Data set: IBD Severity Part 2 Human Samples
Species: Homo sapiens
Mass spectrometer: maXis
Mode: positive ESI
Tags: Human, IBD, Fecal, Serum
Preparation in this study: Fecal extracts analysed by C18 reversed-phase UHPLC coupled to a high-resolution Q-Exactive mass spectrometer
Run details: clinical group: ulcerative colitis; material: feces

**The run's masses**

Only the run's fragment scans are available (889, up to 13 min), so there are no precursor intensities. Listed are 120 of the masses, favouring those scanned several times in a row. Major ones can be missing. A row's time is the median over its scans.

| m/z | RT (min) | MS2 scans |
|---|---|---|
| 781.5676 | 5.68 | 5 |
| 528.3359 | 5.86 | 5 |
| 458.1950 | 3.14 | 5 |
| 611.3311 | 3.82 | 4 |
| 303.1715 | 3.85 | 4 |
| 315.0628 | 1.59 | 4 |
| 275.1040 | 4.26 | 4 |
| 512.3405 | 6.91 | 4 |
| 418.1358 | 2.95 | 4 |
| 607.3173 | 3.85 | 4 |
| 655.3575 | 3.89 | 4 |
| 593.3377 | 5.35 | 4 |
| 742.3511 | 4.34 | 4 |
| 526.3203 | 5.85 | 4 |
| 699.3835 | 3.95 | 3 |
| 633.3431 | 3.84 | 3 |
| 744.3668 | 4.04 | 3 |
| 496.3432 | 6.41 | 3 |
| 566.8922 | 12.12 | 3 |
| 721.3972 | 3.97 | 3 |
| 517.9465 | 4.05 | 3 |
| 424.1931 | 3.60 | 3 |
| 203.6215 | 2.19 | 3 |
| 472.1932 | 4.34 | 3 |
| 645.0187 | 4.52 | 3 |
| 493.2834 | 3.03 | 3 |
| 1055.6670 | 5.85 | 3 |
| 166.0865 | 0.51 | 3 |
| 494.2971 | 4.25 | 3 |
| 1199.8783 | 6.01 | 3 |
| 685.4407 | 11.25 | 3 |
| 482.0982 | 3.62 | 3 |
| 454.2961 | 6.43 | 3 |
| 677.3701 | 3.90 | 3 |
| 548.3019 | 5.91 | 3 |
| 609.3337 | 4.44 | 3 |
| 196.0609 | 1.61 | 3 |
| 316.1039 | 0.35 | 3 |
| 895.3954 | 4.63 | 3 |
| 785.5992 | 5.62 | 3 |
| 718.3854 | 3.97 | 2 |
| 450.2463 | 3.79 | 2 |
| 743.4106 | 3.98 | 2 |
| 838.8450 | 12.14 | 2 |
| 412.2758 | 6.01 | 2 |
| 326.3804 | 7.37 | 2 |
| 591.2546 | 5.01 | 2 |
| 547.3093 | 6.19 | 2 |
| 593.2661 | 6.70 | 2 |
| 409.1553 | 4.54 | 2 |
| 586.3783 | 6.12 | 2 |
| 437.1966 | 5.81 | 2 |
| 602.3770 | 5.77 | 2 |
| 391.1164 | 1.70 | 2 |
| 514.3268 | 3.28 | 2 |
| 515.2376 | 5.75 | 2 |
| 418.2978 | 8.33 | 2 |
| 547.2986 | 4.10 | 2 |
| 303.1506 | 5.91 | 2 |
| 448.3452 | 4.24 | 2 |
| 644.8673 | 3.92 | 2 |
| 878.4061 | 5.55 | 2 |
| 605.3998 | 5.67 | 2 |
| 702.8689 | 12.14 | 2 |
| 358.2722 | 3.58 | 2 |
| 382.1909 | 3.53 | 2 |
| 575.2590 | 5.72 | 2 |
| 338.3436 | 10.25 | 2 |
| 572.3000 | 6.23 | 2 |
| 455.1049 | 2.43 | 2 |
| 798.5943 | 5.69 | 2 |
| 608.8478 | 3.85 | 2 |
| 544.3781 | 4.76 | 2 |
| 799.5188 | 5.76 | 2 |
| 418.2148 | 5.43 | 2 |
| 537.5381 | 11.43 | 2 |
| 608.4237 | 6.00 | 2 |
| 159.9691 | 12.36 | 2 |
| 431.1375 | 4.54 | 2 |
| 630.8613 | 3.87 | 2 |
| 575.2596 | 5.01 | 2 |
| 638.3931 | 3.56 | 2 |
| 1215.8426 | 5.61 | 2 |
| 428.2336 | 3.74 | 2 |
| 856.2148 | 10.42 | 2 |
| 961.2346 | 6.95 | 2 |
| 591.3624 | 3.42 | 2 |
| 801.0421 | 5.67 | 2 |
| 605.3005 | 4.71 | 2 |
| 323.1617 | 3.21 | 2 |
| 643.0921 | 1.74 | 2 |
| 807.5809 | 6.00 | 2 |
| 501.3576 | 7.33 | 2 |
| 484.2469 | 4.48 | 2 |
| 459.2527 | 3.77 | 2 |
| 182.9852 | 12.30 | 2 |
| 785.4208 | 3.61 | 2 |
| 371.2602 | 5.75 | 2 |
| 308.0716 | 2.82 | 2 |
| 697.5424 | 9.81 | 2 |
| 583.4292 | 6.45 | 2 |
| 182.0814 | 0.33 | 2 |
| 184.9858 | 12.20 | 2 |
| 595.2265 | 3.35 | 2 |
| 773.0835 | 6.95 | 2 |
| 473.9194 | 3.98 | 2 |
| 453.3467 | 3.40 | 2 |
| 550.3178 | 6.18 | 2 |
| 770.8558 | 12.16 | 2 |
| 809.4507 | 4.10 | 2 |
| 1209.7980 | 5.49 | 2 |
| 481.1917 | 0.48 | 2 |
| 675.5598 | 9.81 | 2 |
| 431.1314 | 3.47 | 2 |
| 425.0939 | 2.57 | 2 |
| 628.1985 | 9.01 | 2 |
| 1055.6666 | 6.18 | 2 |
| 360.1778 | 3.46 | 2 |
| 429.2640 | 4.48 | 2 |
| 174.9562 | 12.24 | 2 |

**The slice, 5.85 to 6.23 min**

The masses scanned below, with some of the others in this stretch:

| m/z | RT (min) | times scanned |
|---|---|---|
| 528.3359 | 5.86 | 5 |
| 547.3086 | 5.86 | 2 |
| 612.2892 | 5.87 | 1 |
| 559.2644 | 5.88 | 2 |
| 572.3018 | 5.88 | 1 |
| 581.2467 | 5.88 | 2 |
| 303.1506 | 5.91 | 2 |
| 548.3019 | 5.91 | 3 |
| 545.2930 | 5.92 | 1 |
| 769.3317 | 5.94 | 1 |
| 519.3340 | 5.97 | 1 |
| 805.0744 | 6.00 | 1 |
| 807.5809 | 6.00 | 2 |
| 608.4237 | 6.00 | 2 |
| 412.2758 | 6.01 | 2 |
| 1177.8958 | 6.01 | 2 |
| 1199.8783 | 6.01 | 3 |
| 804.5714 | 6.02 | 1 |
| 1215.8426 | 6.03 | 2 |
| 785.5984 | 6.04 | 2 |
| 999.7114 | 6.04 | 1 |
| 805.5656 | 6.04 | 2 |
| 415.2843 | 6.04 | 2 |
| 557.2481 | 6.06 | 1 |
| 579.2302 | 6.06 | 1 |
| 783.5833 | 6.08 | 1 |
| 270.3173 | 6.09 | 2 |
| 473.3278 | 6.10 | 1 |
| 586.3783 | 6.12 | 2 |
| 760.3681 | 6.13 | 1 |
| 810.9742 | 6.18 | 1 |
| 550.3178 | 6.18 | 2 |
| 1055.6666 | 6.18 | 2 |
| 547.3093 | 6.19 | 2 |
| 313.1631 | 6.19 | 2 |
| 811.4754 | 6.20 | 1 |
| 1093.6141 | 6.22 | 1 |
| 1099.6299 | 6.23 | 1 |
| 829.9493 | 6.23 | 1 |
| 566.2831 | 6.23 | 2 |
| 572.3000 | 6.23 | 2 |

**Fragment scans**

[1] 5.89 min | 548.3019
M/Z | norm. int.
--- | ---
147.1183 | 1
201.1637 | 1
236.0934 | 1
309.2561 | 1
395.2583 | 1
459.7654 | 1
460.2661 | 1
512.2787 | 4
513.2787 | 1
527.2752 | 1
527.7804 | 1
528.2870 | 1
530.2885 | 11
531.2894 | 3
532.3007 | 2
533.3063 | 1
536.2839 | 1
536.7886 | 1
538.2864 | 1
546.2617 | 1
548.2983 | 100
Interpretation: [M+H]+ of C33H41NO6, probably Prostaglandin E2 p-benzamidophenyl ester, CCCCCC(O)C=CC1C(O)CC(=O)C1CC=CCCCC(=O)Oc1ccc(NC(=O)c2ccccc2)cc1. A better scan would help confirm this. Estimated probability 0.72.
Candidates for C33H41NO6 [M+H]+, with the chance of each: Prostaglandin E2 p-benzamidophenyl ester, CCCCCC(O)C=CC1C(O)CC(=O)C1CC=CCCCC(=O)Oc1ccc(NC(=O)c2ccccc2)cc1: 0.72 | none of these: 0.28
Fragment ions: 548.2983 C33H42NO6+ precursor | 530.2885 C33H40NO5+ (loss of H2O) | 512.2787 C33H38NO4+ (loss of 2 H2O) | 460.2661 C26H38NO6+ (loss of C7H4) | 309.2561 C23H33+ | 201.1637 C15H21+

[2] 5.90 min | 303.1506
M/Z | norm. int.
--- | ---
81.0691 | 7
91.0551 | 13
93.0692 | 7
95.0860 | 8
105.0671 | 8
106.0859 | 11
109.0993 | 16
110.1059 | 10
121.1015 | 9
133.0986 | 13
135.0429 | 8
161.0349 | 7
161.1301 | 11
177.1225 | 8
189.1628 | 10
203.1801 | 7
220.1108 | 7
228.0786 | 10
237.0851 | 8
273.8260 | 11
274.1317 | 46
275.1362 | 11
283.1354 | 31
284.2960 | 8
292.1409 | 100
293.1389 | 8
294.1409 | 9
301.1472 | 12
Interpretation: Fragments with one fitting formula: 121.1015 C9H13+, 106.0859 C4H12NO2+, 95.0860 C7H11+, 93.0692 C7H9+, 81.0691 C6H9+. No formula scored well. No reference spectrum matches.

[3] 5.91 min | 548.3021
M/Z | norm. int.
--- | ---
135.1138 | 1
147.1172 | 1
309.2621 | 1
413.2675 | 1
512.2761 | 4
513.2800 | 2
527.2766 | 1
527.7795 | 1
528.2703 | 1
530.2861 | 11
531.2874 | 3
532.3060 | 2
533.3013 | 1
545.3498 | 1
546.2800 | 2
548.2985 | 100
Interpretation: [M+H]+ of C33H41NO6, probably Prostaglandin E2 p-benzamidophenyl ester, CCCCCC(O)C=CC1C(O)CC(=O)C1CC=CCCCC(=O)Oc1ccc(NC(=O)c2ccccc2)cc1. A better scan would help confirm this. Estimated probability 0.72.
Candidates for C33H41NO6 [M+H]+, with the chance of each: Prostaglandin E2 p-benzamidophenyl ester, CCCCCC(O)C=CC1C(O)CC(=O)C1CC=CCCCC(=O)Oc1ccc(NC(=O)c2ccccc2)cc1: 0.72 | none of these: 0.28
Fragment ions: 548.2985 C33H42NO6+ precursor | 530.2861 C33H40NO5+ (loss of H2O) | 512.2761 C33H38NO4+ (loss of 2 H2O) | 413.2675 C26H37O4+

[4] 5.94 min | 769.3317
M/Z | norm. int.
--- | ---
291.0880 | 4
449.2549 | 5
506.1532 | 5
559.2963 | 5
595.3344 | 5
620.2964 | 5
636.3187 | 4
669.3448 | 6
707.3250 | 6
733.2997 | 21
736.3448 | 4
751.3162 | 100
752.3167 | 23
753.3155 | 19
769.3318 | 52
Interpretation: Precursor loses H2O to 751.3162, 2 H2O to 733.2997. No formula scored well. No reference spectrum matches.

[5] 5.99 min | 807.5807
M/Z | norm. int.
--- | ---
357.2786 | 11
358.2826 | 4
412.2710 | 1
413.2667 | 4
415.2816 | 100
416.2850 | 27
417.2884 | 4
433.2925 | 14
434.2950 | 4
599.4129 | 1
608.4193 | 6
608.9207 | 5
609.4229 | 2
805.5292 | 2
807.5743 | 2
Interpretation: Composition C48H80NaO8+; not identified further. Estimated probability 1.00. Likely class: Steroids and steroid derivatives.
Fragment ions: 807.5743 C48H80NaO8+ precursor | 357.2786 C24H37O2+

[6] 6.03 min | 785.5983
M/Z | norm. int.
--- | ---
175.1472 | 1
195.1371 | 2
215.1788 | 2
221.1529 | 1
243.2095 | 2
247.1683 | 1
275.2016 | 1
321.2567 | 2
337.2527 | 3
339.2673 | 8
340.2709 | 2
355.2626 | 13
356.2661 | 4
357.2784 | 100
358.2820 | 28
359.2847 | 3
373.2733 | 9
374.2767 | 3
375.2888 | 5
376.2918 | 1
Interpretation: Composition C48H81O8+; not identified further. Estimated probability 1.00. Likely class: Steroids and steroid derivatives.
Fragment ions: 375.2888 C24H39O3+ | 373.2733 C24H37O3+ | 357.2784 C24H37O2+ | 355.2626 C24H35O2+ | 339.2673 C24H35O+

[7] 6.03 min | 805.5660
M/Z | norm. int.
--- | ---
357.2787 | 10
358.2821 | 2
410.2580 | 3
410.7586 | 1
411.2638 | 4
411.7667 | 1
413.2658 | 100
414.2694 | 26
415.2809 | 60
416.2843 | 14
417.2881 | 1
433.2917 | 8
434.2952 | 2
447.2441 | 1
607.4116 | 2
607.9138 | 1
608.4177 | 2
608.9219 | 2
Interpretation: Tentative composition C48H78NaO8+. This ion alone may not settle the call. Estimated probability 0.73.
Fragment ions: 357.2787 C24H37O2+

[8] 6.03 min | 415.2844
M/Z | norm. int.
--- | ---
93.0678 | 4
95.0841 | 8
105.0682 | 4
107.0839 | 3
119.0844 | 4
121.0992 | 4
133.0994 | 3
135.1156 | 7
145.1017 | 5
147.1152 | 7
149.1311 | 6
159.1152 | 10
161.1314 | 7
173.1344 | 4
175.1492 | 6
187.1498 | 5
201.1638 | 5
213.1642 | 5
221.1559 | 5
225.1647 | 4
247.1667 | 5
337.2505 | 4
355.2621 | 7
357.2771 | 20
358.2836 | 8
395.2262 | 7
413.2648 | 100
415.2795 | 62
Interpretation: Composition C24H40NaO4+; not identified further.

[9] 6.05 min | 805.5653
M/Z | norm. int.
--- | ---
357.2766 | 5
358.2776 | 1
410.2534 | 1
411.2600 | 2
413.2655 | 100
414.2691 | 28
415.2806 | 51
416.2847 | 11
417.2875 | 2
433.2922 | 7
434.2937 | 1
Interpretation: Likely formula C48H78O8 ([M+Na]+, ion C48H78NaO8+). This ion alone may not settle the call. Estimated probability 0.75.

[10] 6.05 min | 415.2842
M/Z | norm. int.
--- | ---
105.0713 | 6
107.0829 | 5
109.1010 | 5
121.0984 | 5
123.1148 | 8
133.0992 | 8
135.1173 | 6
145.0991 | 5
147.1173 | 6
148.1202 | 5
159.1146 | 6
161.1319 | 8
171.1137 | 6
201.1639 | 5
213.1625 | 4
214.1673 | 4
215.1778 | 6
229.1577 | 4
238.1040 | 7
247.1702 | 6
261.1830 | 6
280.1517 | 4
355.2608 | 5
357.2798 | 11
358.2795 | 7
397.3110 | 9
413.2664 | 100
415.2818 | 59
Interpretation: Likely formula C24H40O4 ([M+Na]+, ion C24H40NaO4+).

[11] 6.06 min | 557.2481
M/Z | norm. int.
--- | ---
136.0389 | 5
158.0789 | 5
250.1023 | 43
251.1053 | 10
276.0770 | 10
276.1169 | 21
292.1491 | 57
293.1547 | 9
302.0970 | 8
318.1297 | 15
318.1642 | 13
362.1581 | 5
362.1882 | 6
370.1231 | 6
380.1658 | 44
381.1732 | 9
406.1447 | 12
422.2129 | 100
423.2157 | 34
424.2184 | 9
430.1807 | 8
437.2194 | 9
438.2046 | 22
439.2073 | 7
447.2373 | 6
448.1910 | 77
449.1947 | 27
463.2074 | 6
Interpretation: [M+H]+ of C33H33FN2O5; a weak lead is O-Hydroxyatorvastatin lactone, CC(C)c1c(C(=O)Nc2ccccc2O)c(-c2ccccc2)c(-c2ccc(F)cc2)n1CCC1CC(O)CC(=O)O1 or something close to it. Estimated probability 0.50. Likely class: Pyrroles.
Candidates for C33H33FN2O5 [M+H]+, with the chance of each: O-Hydroxyatorvastatin lactone, CC(C)c1c(C(=O)Nc2ccccc2O)c(-c2ccccc2)c(-c2ccc(F)cc2)n1CCC1CC(O)CC(=O)O1: 0.14 | P-Hydroxyatorvastatin lactone, CC(C)c1c(C(=O)Nc2ccc(O)cc2)c(-c2ccccc2)c(-c2ccc(F)cc2)n1CCC1CC(O)CC(=O)O1: 0.09 | none of these: 0.77
Fragment ions: 430.1807 C27H25FNO3+ | 381.1732 C26H22FN2+ | 370.1231 C24H17FNO2+ | 318.1642 C22H21FN+ | 318.1297 C17H20NO5+ | 302.0970 C20H13FNO+ | 292.1491 C20H19FN+ | 276.1169 C19H15FN+ | 250.1023 C17H13FN+

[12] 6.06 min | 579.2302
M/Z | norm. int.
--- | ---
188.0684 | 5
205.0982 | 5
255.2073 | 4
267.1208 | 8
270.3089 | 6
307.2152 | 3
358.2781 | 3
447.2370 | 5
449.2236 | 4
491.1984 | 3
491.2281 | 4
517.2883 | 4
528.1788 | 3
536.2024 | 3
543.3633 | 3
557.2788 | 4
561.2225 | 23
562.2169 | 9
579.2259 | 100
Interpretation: Comes out with scan 11, and the two masses fit one molecule, C33H33FN2O5, as [M+H]+ there and [M+Na]+ here. So this ion is probably C33H33FN2NaO5+.

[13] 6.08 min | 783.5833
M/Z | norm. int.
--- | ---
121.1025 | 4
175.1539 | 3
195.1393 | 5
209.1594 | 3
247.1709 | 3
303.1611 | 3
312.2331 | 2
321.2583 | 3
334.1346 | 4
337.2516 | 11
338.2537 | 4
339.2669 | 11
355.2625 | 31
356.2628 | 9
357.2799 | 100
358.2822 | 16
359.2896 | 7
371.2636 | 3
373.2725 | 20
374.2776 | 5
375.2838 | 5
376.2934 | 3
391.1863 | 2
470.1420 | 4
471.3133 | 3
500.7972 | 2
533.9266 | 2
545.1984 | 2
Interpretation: Appears at about the same time as scan 9, and together they fit one molecule, C48H78O8, as [M+Na]+ there and [M+H]+ here. The ion is then C48H79O8+.

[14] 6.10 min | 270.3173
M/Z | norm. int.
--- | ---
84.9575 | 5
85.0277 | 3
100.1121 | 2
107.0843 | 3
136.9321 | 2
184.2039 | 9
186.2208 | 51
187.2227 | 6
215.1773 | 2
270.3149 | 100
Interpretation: Composition C18H40N+; not identified further. Estimated probability 1.00. Likely class: Organonitrogen compounds.
Fragment ions: 270.3149 C18H40N+ precursor | 186.2208 C12H28N+ (loss of C6H12) | 184.2039 C12H26N+ (loss of C6H14)

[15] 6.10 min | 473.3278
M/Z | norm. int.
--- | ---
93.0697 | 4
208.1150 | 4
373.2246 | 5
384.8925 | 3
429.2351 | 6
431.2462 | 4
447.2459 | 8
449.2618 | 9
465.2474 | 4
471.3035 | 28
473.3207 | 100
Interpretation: Tentative composition C27H46NaO5+. A better scan would help confirm this.

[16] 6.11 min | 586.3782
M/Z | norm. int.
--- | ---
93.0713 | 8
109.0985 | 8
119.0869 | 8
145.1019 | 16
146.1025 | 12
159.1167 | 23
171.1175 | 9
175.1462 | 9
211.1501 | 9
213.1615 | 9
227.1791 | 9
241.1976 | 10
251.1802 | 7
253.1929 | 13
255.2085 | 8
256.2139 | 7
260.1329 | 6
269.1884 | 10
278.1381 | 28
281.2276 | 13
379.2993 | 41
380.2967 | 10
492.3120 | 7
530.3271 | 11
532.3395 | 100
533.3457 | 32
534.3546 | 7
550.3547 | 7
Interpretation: Tentative composition C34H52NO7+. Estimated probability 0.58.
Fragment ions: 532.3395 C34H46NO4+ (loss of 3 H2O) | 380.2967 C19H42NO6+ | 379.2993 C27H39O+ | 278.1381 C15H20NO4+ | 269.1884 C19H25O+ | 255.2085 C19H27+ | 253.1929 C19H25+ | 227.1791 C17H23+ | 213.1615 C16H21+ | 175.1462 C13H19+ | 159.1167 C12H15+

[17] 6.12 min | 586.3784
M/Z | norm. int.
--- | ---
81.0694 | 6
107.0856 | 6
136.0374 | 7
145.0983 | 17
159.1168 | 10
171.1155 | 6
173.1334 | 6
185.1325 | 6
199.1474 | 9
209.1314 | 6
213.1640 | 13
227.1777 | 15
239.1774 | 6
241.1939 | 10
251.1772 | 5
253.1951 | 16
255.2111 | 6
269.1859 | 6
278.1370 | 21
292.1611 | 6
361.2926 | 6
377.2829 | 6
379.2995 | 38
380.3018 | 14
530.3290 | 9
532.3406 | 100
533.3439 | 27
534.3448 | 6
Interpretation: Tentative composition C34H52NO7+. Estimated probability 0.58.
Fragment ions: 532.3406 C34H46NO4+ (loss of 3 H2O) | 379.2995 C27H39O+ | 377.2829 C27H37O+ | 361.2926 C20H41O5+ | 278.1370 C15H20NO4+ | 253.1951 C19H25+ | 251.1772 C19H23+ | 241.1939 C18H25+ | 239.1774 C18H23+ | 227.1777 C17H23+ | 209.1314 C16H17+ | 199.1474 C15H19+ | 185.1325 C14H17+ | 171.1155 C13H15+ | 159.1168 C12H15+ | 136.0374 C7H6NO2+ | 107.0856 C8H11+ | 81.0694 C6H9+

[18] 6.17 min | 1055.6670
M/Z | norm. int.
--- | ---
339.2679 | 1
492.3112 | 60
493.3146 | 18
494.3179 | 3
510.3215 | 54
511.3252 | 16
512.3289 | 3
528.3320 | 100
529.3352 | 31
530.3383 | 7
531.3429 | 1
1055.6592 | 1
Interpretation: Tentative composition C62H91N2O12+.

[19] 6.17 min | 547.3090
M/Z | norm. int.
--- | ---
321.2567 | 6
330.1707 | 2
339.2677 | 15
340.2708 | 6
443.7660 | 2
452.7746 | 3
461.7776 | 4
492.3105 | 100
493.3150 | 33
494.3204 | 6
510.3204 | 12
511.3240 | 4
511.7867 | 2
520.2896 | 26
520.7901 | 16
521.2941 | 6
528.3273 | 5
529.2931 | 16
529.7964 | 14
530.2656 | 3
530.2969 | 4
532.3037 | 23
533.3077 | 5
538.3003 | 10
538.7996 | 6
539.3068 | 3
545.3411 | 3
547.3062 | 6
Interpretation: Precursor loses H2O to 529.2931, HCN to 520.2896. No formula scored well. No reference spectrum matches.

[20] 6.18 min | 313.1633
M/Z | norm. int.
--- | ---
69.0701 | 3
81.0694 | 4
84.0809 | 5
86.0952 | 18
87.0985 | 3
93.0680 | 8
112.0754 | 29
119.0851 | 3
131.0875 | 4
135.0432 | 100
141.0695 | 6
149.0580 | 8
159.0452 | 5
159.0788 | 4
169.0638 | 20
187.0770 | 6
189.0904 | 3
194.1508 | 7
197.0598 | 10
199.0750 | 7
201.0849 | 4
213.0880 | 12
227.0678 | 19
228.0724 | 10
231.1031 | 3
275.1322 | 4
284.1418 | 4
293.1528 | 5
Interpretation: Fragments with one fitting formula: 141.0695 C11H9+, 112.0754 C6H10NO+, 86.0952 C5H12N+, 84.0809 C5H10N+. Often a marker: 86.0952 (leucine or isoleucine immonium); isomers are possible. No formula scored well. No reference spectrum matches.

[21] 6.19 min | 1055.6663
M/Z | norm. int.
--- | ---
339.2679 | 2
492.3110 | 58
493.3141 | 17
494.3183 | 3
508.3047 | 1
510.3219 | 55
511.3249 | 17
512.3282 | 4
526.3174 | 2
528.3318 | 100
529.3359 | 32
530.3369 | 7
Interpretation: Tentative composition C62H91N2O12+.

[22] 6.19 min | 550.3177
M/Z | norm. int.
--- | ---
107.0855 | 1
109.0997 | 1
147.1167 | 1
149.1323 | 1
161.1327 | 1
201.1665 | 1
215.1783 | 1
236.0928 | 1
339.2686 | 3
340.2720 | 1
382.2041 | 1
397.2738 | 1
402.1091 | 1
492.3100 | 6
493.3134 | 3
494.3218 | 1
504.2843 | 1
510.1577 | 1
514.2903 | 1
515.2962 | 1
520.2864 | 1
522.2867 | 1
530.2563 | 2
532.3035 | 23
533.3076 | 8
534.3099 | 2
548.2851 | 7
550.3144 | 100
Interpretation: Likely formula C31H45NO6 ([M+Na]+, ion C31H45NNaO6+). Estimated probability 0.94. Likely class: Steroids and steroid derivatives.
Candidates for C31H45NO6 [M+Na]+, with the chance of each: CC(CCC(=O)Nc1ccc(O)c(C(=O)O)c1)C1CCC2C3CCC4CC(O)CCC4(C)C3CC(O)C12C (in silico): 0.15 | CC(CCC(=O)Nc1ccc(O)c(C(=O)O)c1)C1CCC2C3C(O)CC4CC(O)CCC4(C)C3CCC12C: 0.05 | none of these: 0.80
Fragment ions: 550.3144 C31H45NNaO6+ precursor | 532.3035 C31H43NNaO5+ (loss of H2O) | 492.3100 C31H42NO4+

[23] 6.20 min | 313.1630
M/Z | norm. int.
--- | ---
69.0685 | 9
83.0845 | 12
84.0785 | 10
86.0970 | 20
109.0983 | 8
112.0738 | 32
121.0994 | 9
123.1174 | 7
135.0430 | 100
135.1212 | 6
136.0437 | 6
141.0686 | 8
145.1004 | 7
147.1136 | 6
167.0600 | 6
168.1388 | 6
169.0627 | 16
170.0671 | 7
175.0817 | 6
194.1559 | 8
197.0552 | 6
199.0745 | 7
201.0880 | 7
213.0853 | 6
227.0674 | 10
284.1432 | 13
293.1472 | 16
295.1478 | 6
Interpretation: Fragments with one fitting formula: 145.1004 C11H13+, 141.0686 C11H9+, 86.0970 C5H12N+, 83.0845 C6H11+, 69.0685 C5H9+. Often a marker: 86.0970 (leucine or isoleucine immonium); isomers are possible. No formula scored well. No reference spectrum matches.

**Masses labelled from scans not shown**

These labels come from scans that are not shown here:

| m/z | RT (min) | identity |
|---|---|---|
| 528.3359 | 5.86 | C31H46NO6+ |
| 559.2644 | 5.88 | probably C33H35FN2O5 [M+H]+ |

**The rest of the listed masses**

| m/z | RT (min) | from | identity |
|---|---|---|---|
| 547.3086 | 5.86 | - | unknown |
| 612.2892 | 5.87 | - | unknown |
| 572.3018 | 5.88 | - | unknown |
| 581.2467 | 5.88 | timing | probably [M+Na]+ of the molecule that gives 559.2644 (C33H35FN2O5) |
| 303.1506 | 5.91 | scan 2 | unknown |
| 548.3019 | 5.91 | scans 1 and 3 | likely Prostaglandin E2 p-benzamidophenyl ester, C33H41NO6 [M+H]+ |
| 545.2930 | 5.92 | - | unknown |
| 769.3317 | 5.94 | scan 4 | unknown |
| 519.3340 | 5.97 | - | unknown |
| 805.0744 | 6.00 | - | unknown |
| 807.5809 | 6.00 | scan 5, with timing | probably [2M+Na]+ of the molecule that gives 415.2843 (C24H40O4) |
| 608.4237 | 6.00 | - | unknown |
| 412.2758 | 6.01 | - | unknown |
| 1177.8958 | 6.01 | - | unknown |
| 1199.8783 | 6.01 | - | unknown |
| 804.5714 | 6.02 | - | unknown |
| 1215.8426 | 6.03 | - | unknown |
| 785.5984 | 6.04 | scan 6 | C48H81O8+ |
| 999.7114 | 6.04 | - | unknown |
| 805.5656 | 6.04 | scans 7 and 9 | probably C48H78O8 [M+Na]+ |
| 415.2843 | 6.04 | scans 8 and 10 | probably C24H40O4 [M+Na]+ |
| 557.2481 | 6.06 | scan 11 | tentatively O-Hydroxyatorvastatin lactone or an isomer, C33H33FN2O5 [M+H]+ |
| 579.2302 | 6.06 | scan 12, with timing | probably [M+Na]+ of the molecule that gives 557.2481 (tentatively O-Hydroxyatorvastatin lactone or an isomer) |
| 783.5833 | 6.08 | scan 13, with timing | probably [M+H]+ of the molecule that gives 805.5656 (C48H78O8) |
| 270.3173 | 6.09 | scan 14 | C18H40N+ |
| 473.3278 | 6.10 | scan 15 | tentatively C27H46NaO5+ |
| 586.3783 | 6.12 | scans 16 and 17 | tentatively C34H52NO7+ |
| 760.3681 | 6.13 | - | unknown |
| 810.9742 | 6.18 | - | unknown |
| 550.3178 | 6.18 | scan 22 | probably C31H45NO6 [M+Na]+ |
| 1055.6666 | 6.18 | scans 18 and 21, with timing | probably [2M+H]+ of the molecule that gives 550.3178 (C31H45NO6) |
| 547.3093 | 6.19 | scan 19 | unknown |
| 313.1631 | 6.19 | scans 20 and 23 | unknown |
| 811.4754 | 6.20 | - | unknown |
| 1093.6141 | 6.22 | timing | probably [2M+K]+ of the molecule that gives 550.3178 (C31H45NO6) |
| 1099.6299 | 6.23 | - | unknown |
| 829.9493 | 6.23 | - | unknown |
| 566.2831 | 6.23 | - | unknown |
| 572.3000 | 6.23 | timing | probably [M+2Na-H]+ of the molecule that gives 550.3178 (C31H45NO6) |

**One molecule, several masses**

- At 5.88 min, 2 masses probably come from one molecule, C33H35FN2O5: 559.2644 [M+H]+ and 581.2467 [M+Na]+.
- At 6.04 min, 2 masses probably come from one molecule, C48H78O8: 805.5656 [M+Na]+ and 783.5833 [M+H]+.
- At 6.04 min, 2 masses probably come from one molecule, C24H40O4: 415.2843 [M+Na]+ and 807.5809 [2M+Na]+.
- At 6.06 min, 2 masses probably come from one molecule, tentatively O-Hydroxyatorvastatin lactone or an isomer (C33H33FN2O5): 557.2481 [M+H]+ and 579.2302 [M+Na]+.
- At 6.18 min, 4 masses probably come from one molecule, C31H45NO6: 550.3178 [M+Na]+, 572.3000 [M+2Na-H]+, 1055.6666 [2M+H]+ and 1093.6141 [2M+K]+.